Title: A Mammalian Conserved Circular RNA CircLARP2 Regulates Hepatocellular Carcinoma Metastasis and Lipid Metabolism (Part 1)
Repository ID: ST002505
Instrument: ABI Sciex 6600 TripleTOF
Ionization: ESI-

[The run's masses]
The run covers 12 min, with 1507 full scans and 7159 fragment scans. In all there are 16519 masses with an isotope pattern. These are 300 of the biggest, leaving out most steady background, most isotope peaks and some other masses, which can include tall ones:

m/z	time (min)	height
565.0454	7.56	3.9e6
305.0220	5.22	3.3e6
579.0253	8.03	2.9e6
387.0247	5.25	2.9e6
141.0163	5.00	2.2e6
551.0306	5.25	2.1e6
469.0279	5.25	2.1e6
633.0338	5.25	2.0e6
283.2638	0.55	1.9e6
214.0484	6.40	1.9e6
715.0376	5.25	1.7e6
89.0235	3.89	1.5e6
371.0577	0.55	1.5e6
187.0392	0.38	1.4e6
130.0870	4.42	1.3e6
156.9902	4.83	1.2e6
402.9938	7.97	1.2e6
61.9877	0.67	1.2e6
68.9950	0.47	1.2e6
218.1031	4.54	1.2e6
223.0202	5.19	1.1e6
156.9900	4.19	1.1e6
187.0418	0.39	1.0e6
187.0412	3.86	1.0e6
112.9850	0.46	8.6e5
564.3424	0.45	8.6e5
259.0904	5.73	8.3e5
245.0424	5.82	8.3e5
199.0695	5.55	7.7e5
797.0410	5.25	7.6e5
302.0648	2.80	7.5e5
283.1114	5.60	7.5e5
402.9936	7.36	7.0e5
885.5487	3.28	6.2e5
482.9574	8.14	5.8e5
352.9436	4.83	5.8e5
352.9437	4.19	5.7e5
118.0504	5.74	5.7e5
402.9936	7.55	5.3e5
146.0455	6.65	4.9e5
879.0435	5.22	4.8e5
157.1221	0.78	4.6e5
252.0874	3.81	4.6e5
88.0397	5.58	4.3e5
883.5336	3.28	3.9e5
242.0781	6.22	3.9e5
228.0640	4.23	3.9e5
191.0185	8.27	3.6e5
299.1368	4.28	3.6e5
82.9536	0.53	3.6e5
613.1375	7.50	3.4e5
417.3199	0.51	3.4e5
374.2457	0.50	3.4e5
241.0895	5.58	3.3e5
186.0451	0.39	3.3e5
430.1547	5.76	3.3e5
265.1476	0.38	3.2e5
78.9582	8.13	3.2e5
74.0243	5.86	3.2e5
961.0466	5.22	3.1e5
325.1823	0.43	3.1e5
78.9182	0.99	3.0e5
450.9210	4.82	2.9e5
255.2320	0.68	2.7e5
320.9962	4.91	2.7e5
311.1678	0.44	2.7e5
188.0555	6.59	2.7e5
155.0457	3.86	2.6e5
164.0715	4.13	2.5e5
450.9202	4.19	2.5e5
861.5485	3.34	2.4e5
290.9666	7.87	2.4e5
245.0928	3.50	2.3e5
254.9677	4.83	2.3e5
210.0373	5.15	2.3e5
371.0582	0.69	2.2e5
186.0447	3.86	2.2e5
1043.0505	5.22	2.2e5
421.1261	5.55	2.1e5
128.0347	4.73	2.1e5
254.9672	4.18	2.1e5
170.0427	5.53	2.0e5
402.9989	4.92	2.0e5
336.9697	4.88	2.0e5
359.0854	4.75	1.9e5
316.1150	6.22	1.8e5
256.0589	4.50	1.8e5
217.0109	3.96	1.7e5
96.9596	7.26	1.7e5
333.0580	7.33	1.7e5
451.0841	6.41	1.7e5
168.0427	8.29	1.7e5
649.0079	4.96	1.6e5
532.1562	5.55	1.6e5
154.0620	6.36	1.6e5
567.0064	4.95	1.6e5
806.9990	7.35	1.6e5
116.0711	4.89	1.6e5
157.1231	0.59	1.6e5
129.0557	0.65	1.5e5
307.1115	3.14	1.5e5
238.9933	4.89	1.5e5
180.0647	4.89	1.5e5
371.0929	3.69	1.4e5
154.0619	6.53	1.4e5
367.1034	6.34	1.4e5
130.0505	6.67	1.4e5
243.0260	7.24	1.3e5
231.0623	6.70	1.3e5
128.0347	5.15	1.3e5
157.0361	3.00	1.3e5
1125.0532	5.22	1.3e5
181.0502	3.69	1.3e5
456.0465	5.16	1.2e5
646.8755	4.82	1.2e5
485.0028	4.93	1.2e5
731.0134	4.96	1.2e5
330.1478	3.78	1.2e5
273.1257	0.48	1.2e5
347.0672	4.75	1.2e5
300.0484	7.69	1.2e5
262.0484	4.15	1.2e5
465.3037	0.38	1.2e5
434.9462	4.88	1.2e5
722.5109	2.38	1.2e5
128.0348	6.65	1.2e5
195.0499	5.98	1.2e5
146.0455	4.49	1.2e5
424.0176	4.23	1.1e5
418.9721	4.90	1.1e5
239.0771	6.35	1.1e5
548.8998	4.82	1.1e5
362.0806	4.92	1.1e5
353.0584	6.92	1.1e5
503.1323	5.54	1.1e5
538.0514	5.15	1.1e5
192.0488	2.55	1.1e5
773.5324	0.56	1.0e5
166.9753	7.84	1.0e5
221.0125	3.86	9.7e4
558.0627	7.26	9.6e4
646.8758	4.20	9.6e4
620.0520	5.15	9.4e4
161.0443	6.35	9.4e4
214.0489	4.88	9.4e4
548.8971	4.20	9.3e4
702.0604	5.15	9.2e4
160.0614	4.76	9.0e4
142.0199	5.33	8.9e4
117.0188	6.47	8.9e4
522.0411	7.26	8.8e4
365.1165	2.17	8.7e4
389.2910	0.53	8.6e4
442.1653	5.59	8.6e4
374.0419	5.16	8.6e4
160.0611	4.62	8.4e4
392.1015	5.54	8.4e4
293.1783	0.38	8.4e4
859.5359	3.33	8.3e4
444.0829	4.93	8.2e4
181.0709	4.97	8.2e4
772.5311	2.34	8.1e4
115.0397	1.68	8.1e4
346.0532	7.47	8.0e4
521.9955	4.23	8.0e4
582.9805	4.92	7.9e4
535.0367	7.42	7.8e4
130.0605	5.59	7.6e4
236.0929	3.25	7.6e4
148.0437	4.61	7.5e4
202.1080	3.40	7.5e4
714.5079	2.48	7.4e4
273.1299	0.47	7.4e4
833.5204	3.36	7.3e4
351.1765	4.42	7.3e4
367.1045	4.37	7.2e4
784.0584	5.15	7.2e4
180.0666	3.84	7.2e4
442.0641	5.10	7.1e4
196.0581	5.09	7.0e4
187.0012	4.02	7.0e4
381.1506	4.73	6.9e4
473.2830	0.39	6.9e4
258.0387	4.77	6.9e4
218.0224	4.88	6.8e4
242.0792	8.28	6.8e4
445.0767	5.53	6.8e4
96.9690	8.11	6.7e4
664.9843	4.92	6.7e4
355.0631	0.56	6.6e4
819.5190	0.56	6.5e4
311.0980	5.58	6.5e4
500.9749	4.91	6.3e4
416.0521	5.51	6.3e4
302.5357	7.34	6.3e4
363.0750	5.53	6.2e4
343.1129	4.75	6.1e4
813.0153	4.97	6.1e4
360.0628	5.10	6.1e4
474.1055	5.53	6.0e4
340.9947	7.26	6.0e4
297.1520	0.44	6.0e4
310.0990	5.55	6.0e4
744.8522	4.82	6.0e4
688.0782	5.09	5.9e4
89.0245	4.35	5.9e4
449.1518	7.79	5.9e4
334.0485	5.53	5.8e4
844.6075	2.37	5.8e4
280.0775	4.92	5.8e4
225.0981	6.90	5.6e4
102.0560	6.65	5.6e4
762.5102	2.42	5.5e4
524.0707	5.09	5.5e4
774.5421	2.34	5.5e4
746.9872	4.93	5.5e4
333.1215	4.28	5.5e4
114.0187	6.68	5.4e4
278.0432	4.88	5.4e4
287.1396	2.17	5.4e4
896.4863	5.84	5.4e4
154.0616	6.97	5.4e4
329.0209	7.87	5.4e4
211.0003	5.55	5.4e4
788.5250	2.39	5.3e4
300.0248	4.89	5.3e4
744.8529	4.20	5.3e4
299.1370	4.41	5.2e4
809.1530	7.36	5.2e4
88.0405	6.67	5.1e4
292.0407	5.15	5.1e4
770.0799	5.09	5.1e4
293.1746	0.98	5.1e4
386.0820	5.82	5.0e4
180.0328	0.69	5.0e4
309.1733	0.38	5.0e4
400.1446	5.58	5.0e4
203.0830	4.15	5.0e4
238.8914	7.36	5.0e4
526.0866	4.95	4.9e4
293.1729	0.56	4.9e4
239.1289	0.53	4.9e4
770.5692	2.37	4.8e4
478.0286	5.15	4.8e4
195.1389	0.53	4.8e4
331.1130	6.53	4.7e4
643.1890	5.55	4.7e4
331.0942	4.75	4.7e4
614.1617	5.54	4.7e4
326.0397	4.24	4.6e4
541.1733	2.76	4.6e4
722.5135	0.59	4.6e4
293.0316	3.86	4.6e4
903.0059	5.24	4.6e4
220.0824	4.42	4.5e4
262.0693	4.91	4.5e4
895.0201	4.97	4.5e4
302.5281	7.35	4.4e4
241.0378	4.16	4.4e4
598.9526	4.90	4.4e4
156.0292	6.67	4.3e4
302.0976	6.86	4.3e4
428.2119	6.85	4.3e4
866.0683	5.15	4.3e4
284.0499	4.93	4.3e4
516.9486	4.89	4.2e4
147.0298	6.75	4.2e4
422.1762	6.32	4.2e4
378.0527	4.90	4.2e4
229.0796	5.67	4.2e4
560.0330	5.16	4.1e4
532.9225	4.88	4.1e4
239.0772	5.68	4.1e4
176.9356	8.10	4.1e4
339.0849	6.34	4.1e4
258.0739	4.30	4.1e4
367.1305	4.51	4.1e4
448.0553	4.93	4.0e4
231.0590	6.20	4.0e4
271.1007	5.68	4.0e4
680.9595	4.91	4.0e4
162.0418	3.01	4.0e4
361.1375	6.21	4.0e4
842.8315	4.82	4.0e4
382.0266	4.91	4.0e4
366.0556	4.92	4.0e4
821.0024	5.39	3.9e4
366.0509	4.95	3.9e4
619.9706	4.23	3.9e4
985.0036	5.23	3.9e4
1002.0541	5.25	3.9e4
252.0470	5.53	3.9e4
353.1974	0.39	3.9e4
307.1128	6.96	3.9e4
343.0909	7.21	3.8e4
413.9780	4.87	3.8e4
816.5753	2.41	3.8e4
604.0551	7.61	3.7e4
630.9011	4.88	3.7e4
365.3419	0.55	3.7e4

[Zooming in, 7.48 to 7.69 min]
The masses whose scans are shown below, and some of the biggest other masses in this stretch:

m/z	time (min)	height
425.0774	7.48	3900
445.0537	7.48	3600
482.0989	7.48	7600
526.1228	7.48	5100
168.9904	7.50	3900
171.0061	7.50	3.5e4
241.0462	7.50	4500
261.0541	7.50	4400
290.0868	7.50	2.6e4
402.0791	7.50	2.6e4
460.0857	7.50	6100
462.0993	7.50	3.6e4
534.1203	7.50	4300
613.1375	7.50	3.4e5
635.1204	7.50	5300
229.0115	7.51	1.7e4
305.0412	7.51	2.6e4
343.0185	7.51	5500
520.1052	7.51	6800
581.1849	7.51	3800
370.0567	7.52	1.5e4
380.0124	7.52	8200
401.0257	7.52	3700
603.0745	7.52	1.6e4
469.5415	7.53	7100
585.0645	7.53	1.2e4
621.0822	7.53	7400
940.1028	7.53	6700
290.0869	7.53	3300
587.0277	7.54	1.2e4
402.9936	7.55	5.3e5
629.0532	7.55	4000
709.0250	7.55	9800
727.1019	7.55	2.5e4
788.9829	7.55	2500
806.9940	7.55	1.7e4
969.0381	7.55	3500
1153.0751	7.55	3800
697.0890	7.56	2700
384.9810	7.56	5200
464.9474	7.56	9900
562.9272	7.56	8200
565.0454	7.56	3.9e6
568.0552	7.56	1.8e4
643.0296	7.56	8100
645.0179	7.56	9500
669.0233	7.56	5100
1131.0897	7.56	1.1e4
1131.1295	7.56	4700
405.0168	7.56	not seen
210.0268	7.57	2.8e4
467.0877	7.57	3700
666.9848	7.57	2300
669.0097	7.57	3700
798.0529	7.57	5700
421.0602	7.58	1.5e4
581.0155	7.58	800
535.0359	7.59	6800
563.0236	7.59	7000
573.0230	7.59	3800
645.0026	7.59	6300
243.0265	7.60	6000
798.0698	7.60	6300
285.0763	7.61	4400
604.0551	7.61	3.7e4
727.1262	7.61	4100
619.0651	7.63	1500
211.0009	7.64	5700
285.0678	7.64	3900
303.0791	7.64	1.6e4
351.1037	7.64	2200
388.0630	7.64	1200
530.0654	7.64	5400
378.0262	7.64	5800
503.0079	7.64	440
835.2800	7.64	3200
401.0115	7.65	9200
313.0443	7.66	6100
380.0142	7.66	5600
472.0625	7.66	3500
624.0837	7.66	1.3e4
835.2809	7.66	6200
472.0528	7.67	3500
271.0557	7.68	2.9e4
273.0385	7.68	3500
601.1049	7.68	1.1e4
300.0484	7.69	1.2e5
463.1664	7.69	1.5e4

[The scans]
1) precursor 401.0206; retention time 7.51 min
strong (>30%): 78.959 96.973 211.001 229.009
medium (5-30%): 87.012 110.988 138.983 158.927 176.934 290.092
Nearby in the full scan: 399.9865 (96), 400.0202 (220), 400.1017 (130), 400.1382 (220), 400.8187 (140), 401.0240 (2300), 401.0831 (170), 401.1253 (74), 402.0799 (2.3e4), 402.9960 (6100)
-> Reads as inorganic or metal-containing ion.

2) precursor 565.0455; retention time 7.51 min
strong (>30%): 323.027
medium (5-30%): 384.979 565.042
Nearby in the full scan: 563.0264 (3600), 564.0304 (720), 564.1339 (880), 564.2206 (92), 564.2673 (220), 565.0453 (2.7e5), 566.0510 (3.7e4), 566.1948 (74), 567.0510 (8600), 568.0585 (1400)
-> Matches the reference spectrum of Uridine diphosphate glucose. Formula C15H24N2O17P2, ion [M-H]-, structure O=c1ccn(C2OC(COP(=O)(O)OP(=O)(O)OC3OC(CO)C(O)C(O)C3O)C(O)C2O)c(=O)[nH]1. Isomers are not excluded. Class: Nucleosides, nucleotides, and analogues / Pyrimidine nucleotides.

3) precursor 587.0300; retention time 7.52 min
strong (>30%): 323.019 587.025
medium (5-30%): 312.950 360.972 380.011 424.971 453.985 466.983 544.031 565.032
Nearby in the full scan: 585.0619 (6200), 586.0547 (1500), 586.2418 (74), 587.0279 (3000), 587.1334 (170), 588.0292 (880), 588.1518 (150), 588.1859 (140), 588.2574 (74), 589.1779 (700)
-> Elutes with scan 2, and together they fit one molecule, C15H24N2O17P2, as [M-H]- there and [M+Na-2H]- here. [M+Na-2H]- of C15H24N2O17P2; probably Uridine diphosphate glucose, O=c1nc(O)ccn1C1OC(COP(=O)(O)OP(=O)(O)OC2OC(CO)C(O)C(O)C2O)C(O)C1O or a near isomer. Class: Pyrimidine nucleotides. Another ion of the same compound would help confirm this.

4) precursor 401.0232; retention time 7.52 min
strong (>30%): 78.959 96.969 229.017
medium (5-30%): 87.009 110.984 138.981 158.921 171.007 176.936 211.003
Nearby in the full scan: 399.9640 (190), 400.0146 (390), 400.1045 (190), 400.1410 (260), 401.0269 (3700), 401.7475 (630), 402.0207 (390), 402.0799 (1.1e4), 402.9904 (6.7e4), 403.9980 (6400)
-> Reads as inorganic or metal-containing ion.

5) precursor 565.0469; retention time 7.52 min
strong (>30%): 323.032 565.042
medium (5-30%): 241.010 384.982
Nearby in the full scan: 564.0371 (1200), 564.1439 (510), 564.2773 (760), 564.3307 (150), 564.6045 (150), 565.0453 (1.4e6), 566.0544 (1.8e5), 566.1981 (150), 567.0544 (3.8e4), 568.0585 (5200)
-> C15H24N2O17P2, seen as [M-H]-. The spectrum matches Uridine diphosphate glucose, O=c1ccn(C2OC(COP(=O)(O)OP(=O)(O)OC3OC(CO)C(O)C(O)C3O)C(O)C2O)c(=O)[nH]1 (MSI level 2). A positional isomer or stereoisomer could give the same spectrum. Compound class: Pyrimidine nucleotides.
Peaks:
- m/z 384.982 C9H11N2O11P2- (loss of C6H12O6)
- m/z 565.042 C15H23N2O17P2- precursor

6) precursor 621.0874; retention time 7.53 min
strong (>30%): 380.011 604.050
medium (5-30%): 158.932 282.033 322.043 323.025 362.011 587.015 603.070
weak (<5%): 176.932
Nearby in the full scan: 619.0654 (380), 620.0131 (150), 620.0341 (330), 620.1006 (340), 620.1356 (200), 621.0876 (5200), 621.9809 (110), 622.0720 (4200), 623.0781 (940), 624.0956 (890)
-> Ion formula probably C17H27N4O17P2-.
Peaks:
- m/z 603.070 C17H25N4O16P2- (loss of H2O)

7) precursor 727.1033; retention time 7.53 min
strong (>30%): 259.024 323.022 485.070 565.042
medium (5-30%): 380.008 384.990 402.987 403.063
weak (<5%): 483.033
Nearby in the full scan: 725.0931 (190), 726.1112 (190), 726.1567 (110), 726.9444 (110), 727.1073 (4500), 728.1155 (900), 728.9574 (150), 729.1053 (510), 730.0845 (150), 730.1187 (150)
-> [M-H]- of C21H34N2O22P2; a weak lead is O=c1ccn(C2OC(COP(=O)(O)OP(=O)(O)OC3OC(CO)C(OC4OC(CO)C(O)C(O)C4O)C(O)C3O)C(O)C2O)c(=O)[nH]1 or something close to it.
Possible structures for C21H34N2O22P2 [M-H]- (probability):
- O=c1ccn(C2OC(COP(=O)(O)OP(=O)(O)OC3OC(CO)C(OC4OC(CO)C(O)C(O)C4O)C(O)C3O)C(O)C2O)c(=O)[nH]1 (18%)
- O=c1nc(OC2OC(CO)C(O)C(O)C2O)ccn1C1OC(COP(=O)(O)OP(=O)(O)OC2OC(CO)C(O)C(O)C2O)C(O)C1O (in silico) (4%)
- O=c1ccn(C2OC(COP(=O)(OC3OC(CO)C(O)C(O)C3O)OP(=O)(O)OC3OC(CO)C(O)C(O)C3O)C(O)C2O)c(=O)[nH]1 (in silico) (3%)
- none of these (75%)

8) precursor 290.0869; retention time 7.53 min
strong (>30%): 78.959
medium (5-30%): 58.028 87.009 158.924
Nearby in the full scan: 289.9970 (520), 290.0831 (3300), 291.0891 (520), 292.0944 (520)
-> Ion formula probably C11H16NO8-. Much of the strong signal is not assigned to this ion.

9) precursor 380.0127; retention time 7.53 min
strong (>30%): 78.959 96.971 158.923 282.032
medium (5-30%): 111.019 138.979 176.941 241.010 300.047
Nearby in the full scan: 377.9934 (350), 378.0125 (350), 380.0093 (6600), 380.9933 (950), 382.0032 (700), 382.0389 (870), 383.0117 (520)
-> Elutes with scan 6, which has this ion among its fragments, so it may be a piece broken off in the ion source. Without that clue: The ion is C8H16NO12P2-. Class: Organooxygen compounds.
Peaks:
- m/z 78.959 O3P-
- m/z 138.979 C2H4O5P-
- m/z 241.010 C6H10O8P- (loss of C2H6NO4P)
- m/z 300.047 C8H15NO9P- (loss of HPO3)

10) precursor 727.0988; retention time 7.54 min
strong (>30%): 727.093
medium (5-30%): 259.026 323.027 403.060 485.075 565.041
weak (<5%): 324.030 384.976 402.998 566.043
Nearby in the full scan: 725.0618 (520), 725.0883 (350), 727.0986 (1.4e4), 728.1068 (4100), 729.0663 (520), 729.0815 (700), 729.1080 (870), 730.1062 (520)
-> [M-H]- of C21H34N2O22P2; a weak lead is O=c1ccn(C2OC(COP(=O)(O)OP(=O)(O)OC3OC(CO)C(OC4OC(CO)C(O)C(O)C4O)C(O)C3O)C(O)C2O)c(=O)[nH]1 or something close to it.
Possible structures for C21H34N2O22P2 [M-H]- (probability):
- O=c1ccn(C2OC(COP(=O)(O)OP(=O)(O)OC3OC(CO)C(OC4OC(CO)C(O)C(O)C4O)C(O)C3O)C(O)C2O)c(=O)[nH]1 (18%)
- O=c1nc(OC2OC(CO)C(O)C(O)C2O)ccn1C1OC(COP(=O)(O)OP(=O)(O)OC2OC(CO)C(O)C(O)C2O)C(O)C1O (in silico) (4%)
- O=c1ccn(C2OC(COP(=O)(OC3OC(CO)C(O)C(O)C3O)OP(=O)(O)OC3OC(CO)C(O)C(O)C3O)C(O)C2O)c(=O)[nH]1 (in silico) (3%)
- none of these (75%)

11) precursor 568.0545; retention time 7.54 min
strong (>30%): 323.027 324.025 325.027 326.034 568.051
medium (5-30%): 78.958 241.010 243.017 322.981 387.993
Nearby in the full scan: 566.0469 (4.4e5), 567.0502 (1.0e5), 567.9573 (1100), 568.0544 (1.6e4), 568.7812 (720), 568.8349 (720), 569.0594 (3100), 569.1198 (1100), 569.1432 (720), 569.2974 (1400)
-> Candidate ion formulas, none certain: C15H23NO20P-, score 0.19. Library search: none.

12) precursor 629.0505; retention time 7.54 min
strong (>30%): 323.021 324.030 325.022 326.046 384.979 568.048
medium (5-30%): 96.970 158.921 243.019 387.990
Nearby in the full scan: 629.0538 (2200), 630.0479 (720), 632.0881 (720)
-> C18H23N4O17P2-; most likely C18H24N4O17P2 as [M-H]-. No structure assigned.
Peaks:
- m/z 96.970 H2O4P-
Possible structures for C18H24N4O17P2 [M-H]- (probability):
- O=c1ccn(C2OC(COP(=O)(O)OP(=O)(O)OCC3OC(n4ccc(=O)[nH]c4=O)C(O)C3O)C(O)C2O)c(=O)[nH]1 (44%)
- O=c1ccn(C2OC(COP(=O)(O)OC3C(COP(=O)(O)O)OC(n4ccc(=O)[nH]c4=O)C3O)C(O)C2O)c(=O)[nH]1 (6%)
- O=c1ccn(C2OC(COP(=O)(O)OP(=O)(O)C(O)C3OC(n4ccc(=O)[nH]c4=O)C(O)C3O)C(O)C2O)c(=O)[nH]1 (5%)
- O=c1ccn(C2OC(COP(=O)(O)OC3C(OP(=O)(O)O)C(CO)OC3n3ccc(=O)[nH]c3=O)C(O)C2O)c(=O)[nH]1 (3%)
- none of these (42%)

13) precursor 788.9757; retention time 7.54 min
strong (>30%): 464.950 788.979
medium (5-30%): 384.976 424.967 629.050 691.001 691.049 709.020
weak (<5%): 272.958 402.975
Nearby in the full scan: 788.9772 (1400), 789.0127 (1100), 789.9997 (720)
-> Neutral losses: SO3 to 709.020, H3PO4 to 691.001. No formula scored well. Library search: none.

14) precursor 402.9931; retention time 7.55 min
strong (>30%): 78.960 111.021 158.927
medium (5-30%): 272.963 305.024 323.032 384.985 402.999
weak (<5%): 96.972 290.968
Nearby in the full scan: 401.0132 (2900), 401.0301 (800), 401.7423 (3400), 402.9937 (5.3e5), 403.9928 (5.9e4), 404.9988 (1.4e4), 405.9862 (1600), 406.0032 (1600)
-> [M-H]- of Uridine 5'-diphosphate (C9H14N2O12P2); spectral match. O=c1ccn(C2OC(COP(=O)(O)OP(=O)(O)O)C(O)C2O)c(=O)[nH]1. Compound class: Pyrimidine nucleotides.
Peaks:
- m/z 78.960 O3P- metaphosphate
- m/z 290.968 C5H9O10P2- (loss of C4H4N2O2)
- m/z 384.985 C9H11N2O11P2- (loss of H2O)

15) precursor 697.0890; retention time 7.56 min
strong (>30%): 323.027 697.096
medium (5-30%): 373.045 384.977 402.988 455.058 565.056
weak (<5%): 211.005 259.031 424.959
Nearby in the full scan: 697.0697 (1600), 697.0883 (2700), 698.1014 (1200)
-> No formula scored well. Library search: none. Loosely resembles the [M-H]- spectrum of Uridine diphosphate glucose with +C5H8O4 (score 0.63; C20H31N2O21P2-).

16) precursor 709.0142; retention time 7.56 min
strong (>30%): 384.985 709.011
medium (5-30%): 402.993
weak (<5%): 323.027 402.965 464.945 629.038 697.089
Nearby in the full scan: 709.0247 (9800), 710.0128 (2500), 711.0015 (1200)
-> C18H24N4O20P3-; most likely C18H25N4O20P3 as [M-H]-. No structure assigned. Class: Pyrimidine nucleotides.
Possible structures for C18H25N4O20P3 [M-H]- (probability):
- O=c1ccn(C2OC(COP(=O)(O)OP(=O)(O)OP(=O)(O)OCC3OC(n4ccc(=O)[nH]c4=O)C(O)C3O)C(O)C2O)c(=O)[nH]1 (28%)
- O=c1ccn(C2OC(COP(=O)(O)OC3C(COP(=O)(O)O)OC(n4ccc(=O)[nH]c4=O)C3O)C(OP(=O)(O)O)C2O)c(=O)[nH]1 (15%)
- O=c1ccn(C2OC(COP(=O)(OCC3OC(n4ccc(=O)[nH]c4=O)C(O)C3O)OP(=O)(O)OP(=O)(O)O)C(O)C2O)c(=O)[nH]1 (10%)
- O=c1ccn(C2OC(COP(=O)(O)OC3C(CO)OC(n4ccc(=O)[nH]c4=O)C3OP(=O)(O)OP(=O)(O)O)C(O)C2O)c(=O)[nH]1 (6%)
- O=c1ccn(C2OC(COP(=O)(O)OP(=O)(O)OC3C(COP(=O)(O)O)OC(n4ccc(=O)[nH]c4=O)C3O)C(O)C2O)c(=O)[nH]1 (in silico) (4%)
- none of these (37%)

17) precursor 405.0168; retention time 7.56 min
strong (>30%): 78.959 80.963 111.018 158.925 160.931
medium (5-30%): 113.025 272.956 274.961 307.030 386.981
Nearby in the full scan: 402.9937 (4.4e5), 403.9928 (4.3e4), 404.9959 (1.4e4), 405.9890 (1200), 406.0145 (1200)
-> Reads as inorganic or metal-containing ion.

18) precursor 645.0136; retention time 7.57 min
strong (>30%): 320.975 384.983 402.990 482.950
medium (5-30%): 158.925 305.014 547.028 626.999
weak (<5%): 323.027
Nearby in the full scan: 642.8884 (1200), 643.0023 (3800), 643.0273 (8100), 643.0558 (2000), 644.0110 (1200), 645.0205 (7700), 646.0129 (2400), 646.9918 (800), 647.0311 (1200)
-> Ion formula probably C15H24N2O20P3-. Class: Pyrimidine nucleotides.
Peaks:
- m/z 626.999 C15H22N2O19P3- (loss of H2O)

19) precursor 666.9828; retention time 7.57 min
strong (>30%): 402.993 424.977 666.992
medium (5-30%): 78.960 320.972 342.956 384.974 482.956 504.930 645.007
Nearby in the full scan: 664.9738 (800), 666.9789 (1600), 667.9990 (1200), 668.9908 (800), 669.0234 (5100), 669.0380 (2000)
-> Reads as inorganic or metal-containing ion.

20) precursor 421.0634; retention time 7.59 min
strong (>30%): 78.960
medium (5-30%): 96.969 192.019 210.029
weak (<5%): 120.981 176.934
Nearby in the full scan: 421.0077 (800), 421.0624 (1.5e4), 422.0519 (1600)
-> Reads as inorganic or metal-containing ion.

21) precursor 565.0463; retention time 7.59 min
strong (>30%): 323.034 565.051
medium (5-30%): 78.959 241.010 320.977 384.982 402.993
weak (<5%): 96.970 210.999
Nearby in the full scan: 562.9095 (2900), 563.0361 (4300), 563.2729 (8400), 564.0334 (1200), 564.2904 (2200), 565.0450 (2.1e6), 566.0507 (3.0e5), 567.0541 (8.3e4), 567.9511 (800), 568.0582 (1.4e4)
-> The ion is C15H23N2O17P2-. Class: Pyrimidine nucleotides.
Peaks:
- m/z 78.959 O3P-
- m/z 96.970 H2O4P-
- m/z 384.982 C9H11N2O11P2- (loss of C6H12O6)
- m/z 402.993 C9H13N2O12P2- (loss of C6H10O5)
- m/z 565.051 C15H23N2O17P2- precursor

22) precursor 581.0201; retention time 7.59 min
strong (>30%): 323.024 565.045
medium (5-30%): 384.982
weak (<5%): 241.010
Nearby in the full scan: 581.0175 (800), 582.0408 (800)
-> Ion formula probably C15H23N2O16P2S-.

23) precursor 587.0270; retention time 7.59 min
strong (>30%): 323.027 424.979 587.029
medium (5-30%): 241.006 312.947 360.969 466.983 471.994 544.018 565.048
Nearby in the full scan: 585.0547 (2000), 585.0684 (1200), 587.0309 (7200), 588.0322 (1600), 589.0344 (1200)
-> Elutes with scan 2, and the two masses fit one molecule, C15H24N2O17P2, as [M-H]- there and [M+Na-2H]- here. The ion is then C15H22N2NaO17P2-.

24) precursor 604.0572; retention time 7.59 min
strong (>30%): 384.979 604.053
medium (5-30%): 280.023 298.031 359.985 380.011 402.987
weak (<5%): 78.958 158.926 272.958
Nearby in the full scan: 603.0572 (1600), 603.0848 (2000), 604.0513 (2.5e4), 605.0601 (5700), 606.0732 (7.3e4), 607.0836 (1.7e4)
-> C17H24N3O17P2-; most likely C17H25N3O17P2 as [M-H]-. No structure assigned. Class: Pyrimidine nucleotides.
Peaks:
- m/z 78.958 O3P-
- m/z 604.053 C17H24N3O17P2- precursor
Possible structures for C17H25N3O17P2 [M-H]- (probability):
- CC(=O)NC1C(OP(=O)(O)OP(=O)(O)OCC2OC(n3ccc(=O)[nH]c3=O)C(O)C2O)OC(CO)C(=O)C1O (in silico) (20%)
- none of these (80%)

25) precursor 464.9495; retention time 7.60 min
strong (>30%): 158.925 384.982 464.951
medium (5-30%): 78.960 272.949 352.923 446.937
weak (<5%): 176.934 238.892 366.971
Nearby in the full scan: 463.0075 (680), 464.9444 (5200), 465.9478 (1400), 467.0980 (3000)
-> Reads as inorganic or metal-containing ion.

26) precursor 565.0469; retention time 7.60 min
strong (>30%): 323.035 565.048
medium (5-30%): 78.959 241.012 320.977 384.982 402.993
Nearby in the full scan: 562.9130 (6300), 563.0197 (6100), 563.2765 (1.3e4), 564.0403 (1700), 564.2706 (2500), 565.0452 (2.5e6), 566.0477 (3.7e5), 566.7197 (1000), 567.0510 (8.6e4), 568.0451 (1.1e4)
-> The ion is C15H23N2O17P2-. Class: Pyrimidine nucleotides.
Peaks:
- m/z 78.959 O3P-
- m/z 384.982 C9H11N2O11P2- (loss of C6H12O6)
- m/z 402.993 C9H13N2O12P2- (loss of C6H10O5)
- m/z 565.048 C15H23N2O17P2- precursor

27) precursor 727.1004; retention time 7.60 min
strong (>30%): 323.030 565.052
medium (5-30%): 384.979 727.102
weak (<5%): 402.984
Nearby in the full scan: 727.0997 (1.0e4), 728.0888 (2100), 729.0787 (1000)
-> The ion is C21H33N2O22P2-.

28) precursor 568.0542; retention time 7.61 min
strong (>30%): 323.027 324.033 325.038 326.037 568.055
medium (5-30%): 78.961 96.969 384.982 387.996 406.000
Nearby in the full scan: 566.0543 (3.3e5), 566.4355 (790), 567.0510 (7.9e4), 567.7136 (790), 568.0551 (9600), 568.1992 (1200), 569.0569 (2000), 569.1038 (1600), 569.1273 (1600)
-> Candidate ion formulas, none certain: C15H23NO20P-, score 0.23. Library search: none.

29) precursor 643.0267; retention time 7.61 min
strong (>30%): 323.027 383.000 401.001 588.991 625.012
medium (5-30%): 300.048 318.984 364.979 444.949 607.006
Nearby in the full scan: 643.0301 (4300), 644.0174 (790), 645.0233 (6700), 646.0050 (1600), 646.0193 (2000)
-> Neutral losses: H2O to 625.012, 2 H2O to 607.006, 3 H2O to 588.991. No formula scored well. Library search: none.

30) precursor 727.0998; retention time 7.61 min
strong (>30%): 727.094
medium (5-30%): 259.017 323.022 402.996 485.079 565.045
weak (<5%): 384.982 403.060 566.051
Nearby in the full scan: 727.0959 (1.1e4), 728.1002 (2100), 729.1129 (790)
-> [M-H]- of C21H34N2O22P2; a weak lead is O=c1ccn(C2OC(COP(=O)(O)OP(=O)(O)OC3OC(CO)C(OC4OC(CO)C(O)C(O)C4O)C(O)C3O)C(O)C2O)c(=O)[nH]1 or something close to it.
Peaks:
- m/z 565.045 C15H23N2O17P2- (loss of C6H10O5)
- m/z 727.094 C21H33N2O22P2- precursor
Possible structures for C21H34N2O22P2 [M-H]- (probability):
- O=c1ccn(C2OC(COP(=O)(O)OP(=O)(O)OC3OC(CO)C(OC4OC(CO)C(O)C(O)C4O)C(O)C3O)C(O)C2O)c(=O)[nH]1 (18%)
- O=c1nc(OC2OC(CO)C(O)C(O)C2O)ccn1C1OC(COP(=O)(O)OP(=O)(O)OC2OC(CO)C(O)C(O)C2O)C(O)C1O (in silico) (4%)
- O=c1ccn(C2OC(COP(=O)(OC3OC(CO)C(O)C(O)C3O)OP(=O)(O)OC3OC(CO)C(O)C(O)C3O)C(O)C2O)c(=O)[nH]1 (in silico) (3%)
- none of these (75%)

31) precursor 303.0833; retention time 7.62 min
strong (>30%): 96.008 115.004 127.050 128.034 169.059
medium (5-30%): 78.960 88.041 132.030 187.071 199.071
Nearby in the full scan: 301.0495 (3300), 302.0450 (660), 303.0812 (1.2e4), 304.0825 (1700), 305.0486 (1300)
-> [M-H]- of C11H16N2O8; probably spaglumic acid, CC(=O)NC(CC(=O)O)C(=O)NC(CCC(=O)O)C(=O)O or a near isomer. Class: Carboxylic acids and derivatives. A better scan would help confirm this.
Peaks:
- m/z 88.041 C3H6NO2-
- m/z 96.008 C4H2NO2-
- m/z 115.004 C4H3O4- (loss of C7H12N2O4)
- m/z 127.050 C5H7N2O2- (loss of C6H8O6)
- m/z 128.034 C5H6NO3- (loss of C6H9NO5)
- m/z 132.030 C4H6NO4- (loss of C7H9NO4)
- m/z 187.071 C7H11N2O4- (loss of C4H4O4)
- m/z 199.071 C8H11N2O4- (loss of C3H4O4)

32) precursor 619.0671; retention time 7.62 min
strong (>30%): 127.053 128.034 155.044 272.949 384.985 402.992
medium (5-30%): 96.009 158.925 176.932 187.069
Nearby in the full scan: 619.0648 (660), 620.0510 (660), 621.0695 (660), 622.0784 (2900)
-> By mass alone: 96.009 C4H2NO2-. No formula scored well. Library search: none.

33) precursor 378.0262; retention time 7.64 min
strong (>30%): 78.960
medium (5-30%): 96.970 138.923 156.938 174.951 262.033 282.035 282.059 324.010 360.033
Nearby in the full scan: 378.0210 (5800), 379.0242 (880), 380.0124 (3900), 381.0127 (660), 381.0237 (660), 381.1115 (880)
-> Reads as inorganic or metal-containing ion.

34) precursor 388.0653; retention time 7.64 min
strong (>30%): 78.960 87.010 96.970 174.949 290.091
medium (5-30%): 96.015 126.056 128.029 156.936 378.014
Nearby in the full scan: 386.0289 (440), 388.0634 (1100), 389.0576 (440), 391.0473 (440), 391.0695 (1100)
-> Ion formula probably C11H19NO12P-.
Peaks:
- m/z 78.960 O3P-
- m/z 96.970 H2O4P-
- m/z 126.056 C6H8NO2-
Possible structures for C11H20NO12P [M-H]- (probability):
- 5-N-Acetyl-9-O-phospho-neuraminic acid, CC(=O)NC1C(O)CC(O)(C(=O)O)OC1C(O)C(O)COP(=O)(O)O (22%)
- none of these (78%)

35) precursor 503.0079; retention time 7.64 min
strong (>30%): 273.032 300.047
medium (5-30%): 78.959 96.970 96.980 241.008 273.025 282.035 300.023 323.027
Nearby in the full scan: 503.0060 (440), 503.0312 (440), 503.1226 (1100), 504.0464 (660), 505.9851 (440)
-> Ion formula probably C13H17N2O15P2-. Another ion of the same compound would help confirm this. The spectrum may be mixed.

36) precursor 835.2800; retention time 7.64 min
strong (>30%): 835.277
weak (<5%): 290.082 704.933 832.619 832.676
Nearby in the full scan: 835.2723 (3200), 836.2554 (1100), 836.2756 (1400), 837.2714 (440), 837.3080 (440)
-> Ion formula probably C31H51N2O24-.

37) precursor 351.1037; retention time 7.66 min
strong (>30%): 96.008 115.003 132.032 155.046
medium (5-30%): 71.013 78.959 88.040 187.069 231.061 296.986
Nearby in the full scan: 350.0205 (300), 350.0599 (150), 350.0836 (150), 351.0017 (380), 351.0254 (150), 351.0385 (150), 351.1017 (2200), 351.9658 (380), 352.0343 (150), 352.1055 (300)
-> By mass alone: 115.003 C4H3O4-, 88.040 C3H6NO2-, 71.013 C3H3O2-. No formula scored well. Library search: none.

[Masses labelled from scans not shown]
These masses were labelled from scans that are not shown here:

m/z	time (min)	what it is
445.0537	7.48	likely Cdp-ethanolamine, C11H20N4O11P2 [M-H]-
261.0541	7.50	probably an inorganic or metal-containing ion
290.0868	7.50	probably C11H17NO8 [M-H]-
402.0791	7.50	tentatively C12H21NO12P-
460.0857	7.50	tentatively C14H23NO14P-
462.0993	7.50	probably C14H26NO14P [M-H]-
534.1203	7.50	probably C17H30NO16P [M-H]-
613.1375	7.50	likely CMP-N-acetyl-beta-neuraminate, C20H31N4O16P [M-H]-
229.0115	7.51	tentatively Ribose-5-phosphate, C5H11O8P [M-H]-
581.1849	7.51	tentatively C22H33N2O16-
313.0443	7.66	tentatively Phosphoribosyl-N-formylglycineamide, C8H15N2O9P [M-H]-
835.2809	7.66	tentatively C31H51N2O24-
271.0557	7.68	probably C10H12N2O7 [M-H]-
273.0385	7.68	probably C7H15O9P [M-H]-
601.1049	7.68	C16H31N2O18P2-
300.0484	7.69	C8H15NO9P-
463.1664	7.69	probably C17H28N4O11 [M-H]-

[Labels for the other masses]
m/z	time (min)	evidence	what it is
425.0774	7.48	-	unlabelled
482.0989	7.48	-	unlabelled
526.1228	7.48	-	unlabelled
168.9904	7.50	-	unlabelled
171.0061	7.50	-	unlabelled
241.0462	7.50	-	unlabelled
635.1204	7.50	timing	probably [M+Na-2H]- of the molecule that gives 613.1375 (likely CMP-N-acetyl-beta-neuraminate)
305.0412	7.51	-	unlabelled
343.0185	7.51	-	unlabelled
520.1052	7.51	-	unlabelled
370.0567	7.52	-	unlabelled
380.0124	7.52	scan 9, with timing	C8H16NO12P2-, probably an in-source fragment of the molecule that gives 621.0822 (tentatively C17H27N4O17P2-)
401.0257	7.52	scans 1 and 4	probably an inorganic or metal-containing ion
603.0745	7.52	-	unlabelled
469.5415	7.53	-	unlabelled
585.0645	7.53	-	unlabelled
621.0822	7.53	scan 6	tentatively C17H27N4O17P2-
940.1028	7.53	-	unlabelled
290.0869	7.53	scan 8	tentatively C11H16NO8- (the spectrum may be mixed)
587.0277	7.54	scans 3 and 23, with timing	probably [M+Na-2H]- of the molecule that gives 565.0454 (putatively Uridine diphosphate glucose or an isomer)
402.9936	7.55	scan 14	putatively Uridine 5'-diphosphate, C9H14N2O12P2 [M-H]-
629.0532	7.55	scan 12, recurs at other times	probably C18H24N4O17P2 [M-H]- (perhaps background, or a peak's tail)
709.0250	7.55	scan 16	probably C18H25N4O20P3 [M-H]-
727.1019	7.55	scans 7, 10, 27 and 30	tentatively O=c1ccn(C2OC(COP(=O)(O)OP(=O)(O)OC3OC(CO)C(OC4OC(CO)C(O)C(O)C4O)C(O)C3O)C(O)C2O)c(=O)[nH]1 or an isomer, C21H34N2O22P2 [M-H]-
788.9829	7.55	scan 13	unlabelled
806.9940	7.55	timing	probably [2M-H]- of the molecule that gives 402.9936 (putatively Uridine 5'-diphosphate)
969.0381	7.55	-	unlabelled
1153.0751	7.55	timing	probably [2M+Na-2H]- of the molecule that gives 565.0454 (putatively Uridine diphosphate glucose or an isomer)
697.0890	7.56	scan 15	unlabelled
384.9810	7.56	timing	probably [M-H-H2O]- of the molecule that gives 402.9936 (putatively Uridine 5'-diphosphate)
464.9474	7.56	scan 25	probably an inorganic or metal-containing ion
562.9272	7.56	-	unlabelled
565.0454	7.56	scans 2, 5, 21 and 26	putatively Uridine diphosphate glucose or an isomer, C15H24N2O17P2 [M-H]-
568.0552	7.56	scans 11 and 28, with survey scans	probably an isotope peak of 565.0454
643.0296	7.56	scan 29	unlabelled
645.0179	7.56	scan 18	tentatively C15H24N2O20P3-
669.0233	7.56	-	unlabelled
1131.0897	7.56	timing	probably [2M-H]- of the molecule that gives 565.0454 (putatively Uridine diphosphate glucose or an isomer)
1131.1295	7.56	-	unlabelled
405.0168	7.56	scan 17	probably an inorganic or metal-containing ion (not in the survey scan, so doubtful)
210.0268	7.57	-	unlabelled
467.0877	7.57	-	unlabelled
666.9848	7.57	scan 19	probably an inorganic or metal-containing ion
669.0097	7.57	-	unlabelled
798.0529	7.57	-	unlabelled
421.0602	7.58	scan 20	probably an inorganic or metal-containing ion
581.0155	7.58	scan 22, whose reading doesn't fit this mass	unlabelled
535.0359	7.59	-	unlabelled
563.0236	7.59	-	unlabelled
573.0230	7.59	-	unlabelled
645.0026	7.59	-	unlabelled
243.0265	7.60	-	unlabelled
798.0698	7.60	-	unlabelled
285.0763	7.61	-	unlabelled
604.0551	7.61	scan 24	probably C17H25N3O17P2 [M-H]-
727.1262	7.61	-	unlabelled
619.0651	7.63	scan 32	unlabelled
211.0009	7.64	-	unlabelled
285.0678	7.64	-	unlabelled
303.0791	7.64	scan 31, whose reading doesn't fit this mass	unlabelled
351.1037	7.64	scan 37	unlabelled
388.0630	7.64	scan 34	tentatively C11H19NO12P-
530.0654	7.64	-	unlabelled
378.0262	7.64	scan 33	probably an inorganic or metal-containing ion
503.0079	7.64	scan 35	tentatively C13H17N2O15P2- (the spectrum may be mixed)
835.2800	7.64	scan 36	tentatively C31H51N2O24-
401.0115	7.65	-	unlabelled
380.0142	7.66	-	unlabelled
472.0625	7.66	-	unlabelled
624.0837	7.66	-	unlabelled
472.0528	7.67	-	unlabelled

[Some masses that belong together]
- At 7.50 min, 2 masses probably come from one molecule, likely CMP-N-acetyl-beta-neuraminate (C20H31N4O16P): 613.1375 [M-H]- and 635.1204 [M+Na-2H]-.
- At 7.55 min, 3 masses probably come from one molecule, putatively Uridine 5'-diphosphate (C9H14N2O12P2): 402.9936 [M-H]-, 384.9810 [M-H-H2O]- and 806.9940 [2M-H]-.
- At 7.56 min, 4 masses probably come from one molecule, putatively Uridine diphosphate glucose or an isomer (C15H24N2O17P2): 565.0454 [M-H]-, 587.0277 [M+Na-2H]-, 1131.0897 [2M-H]- and 1153.0751 [2M+Na-2H]-.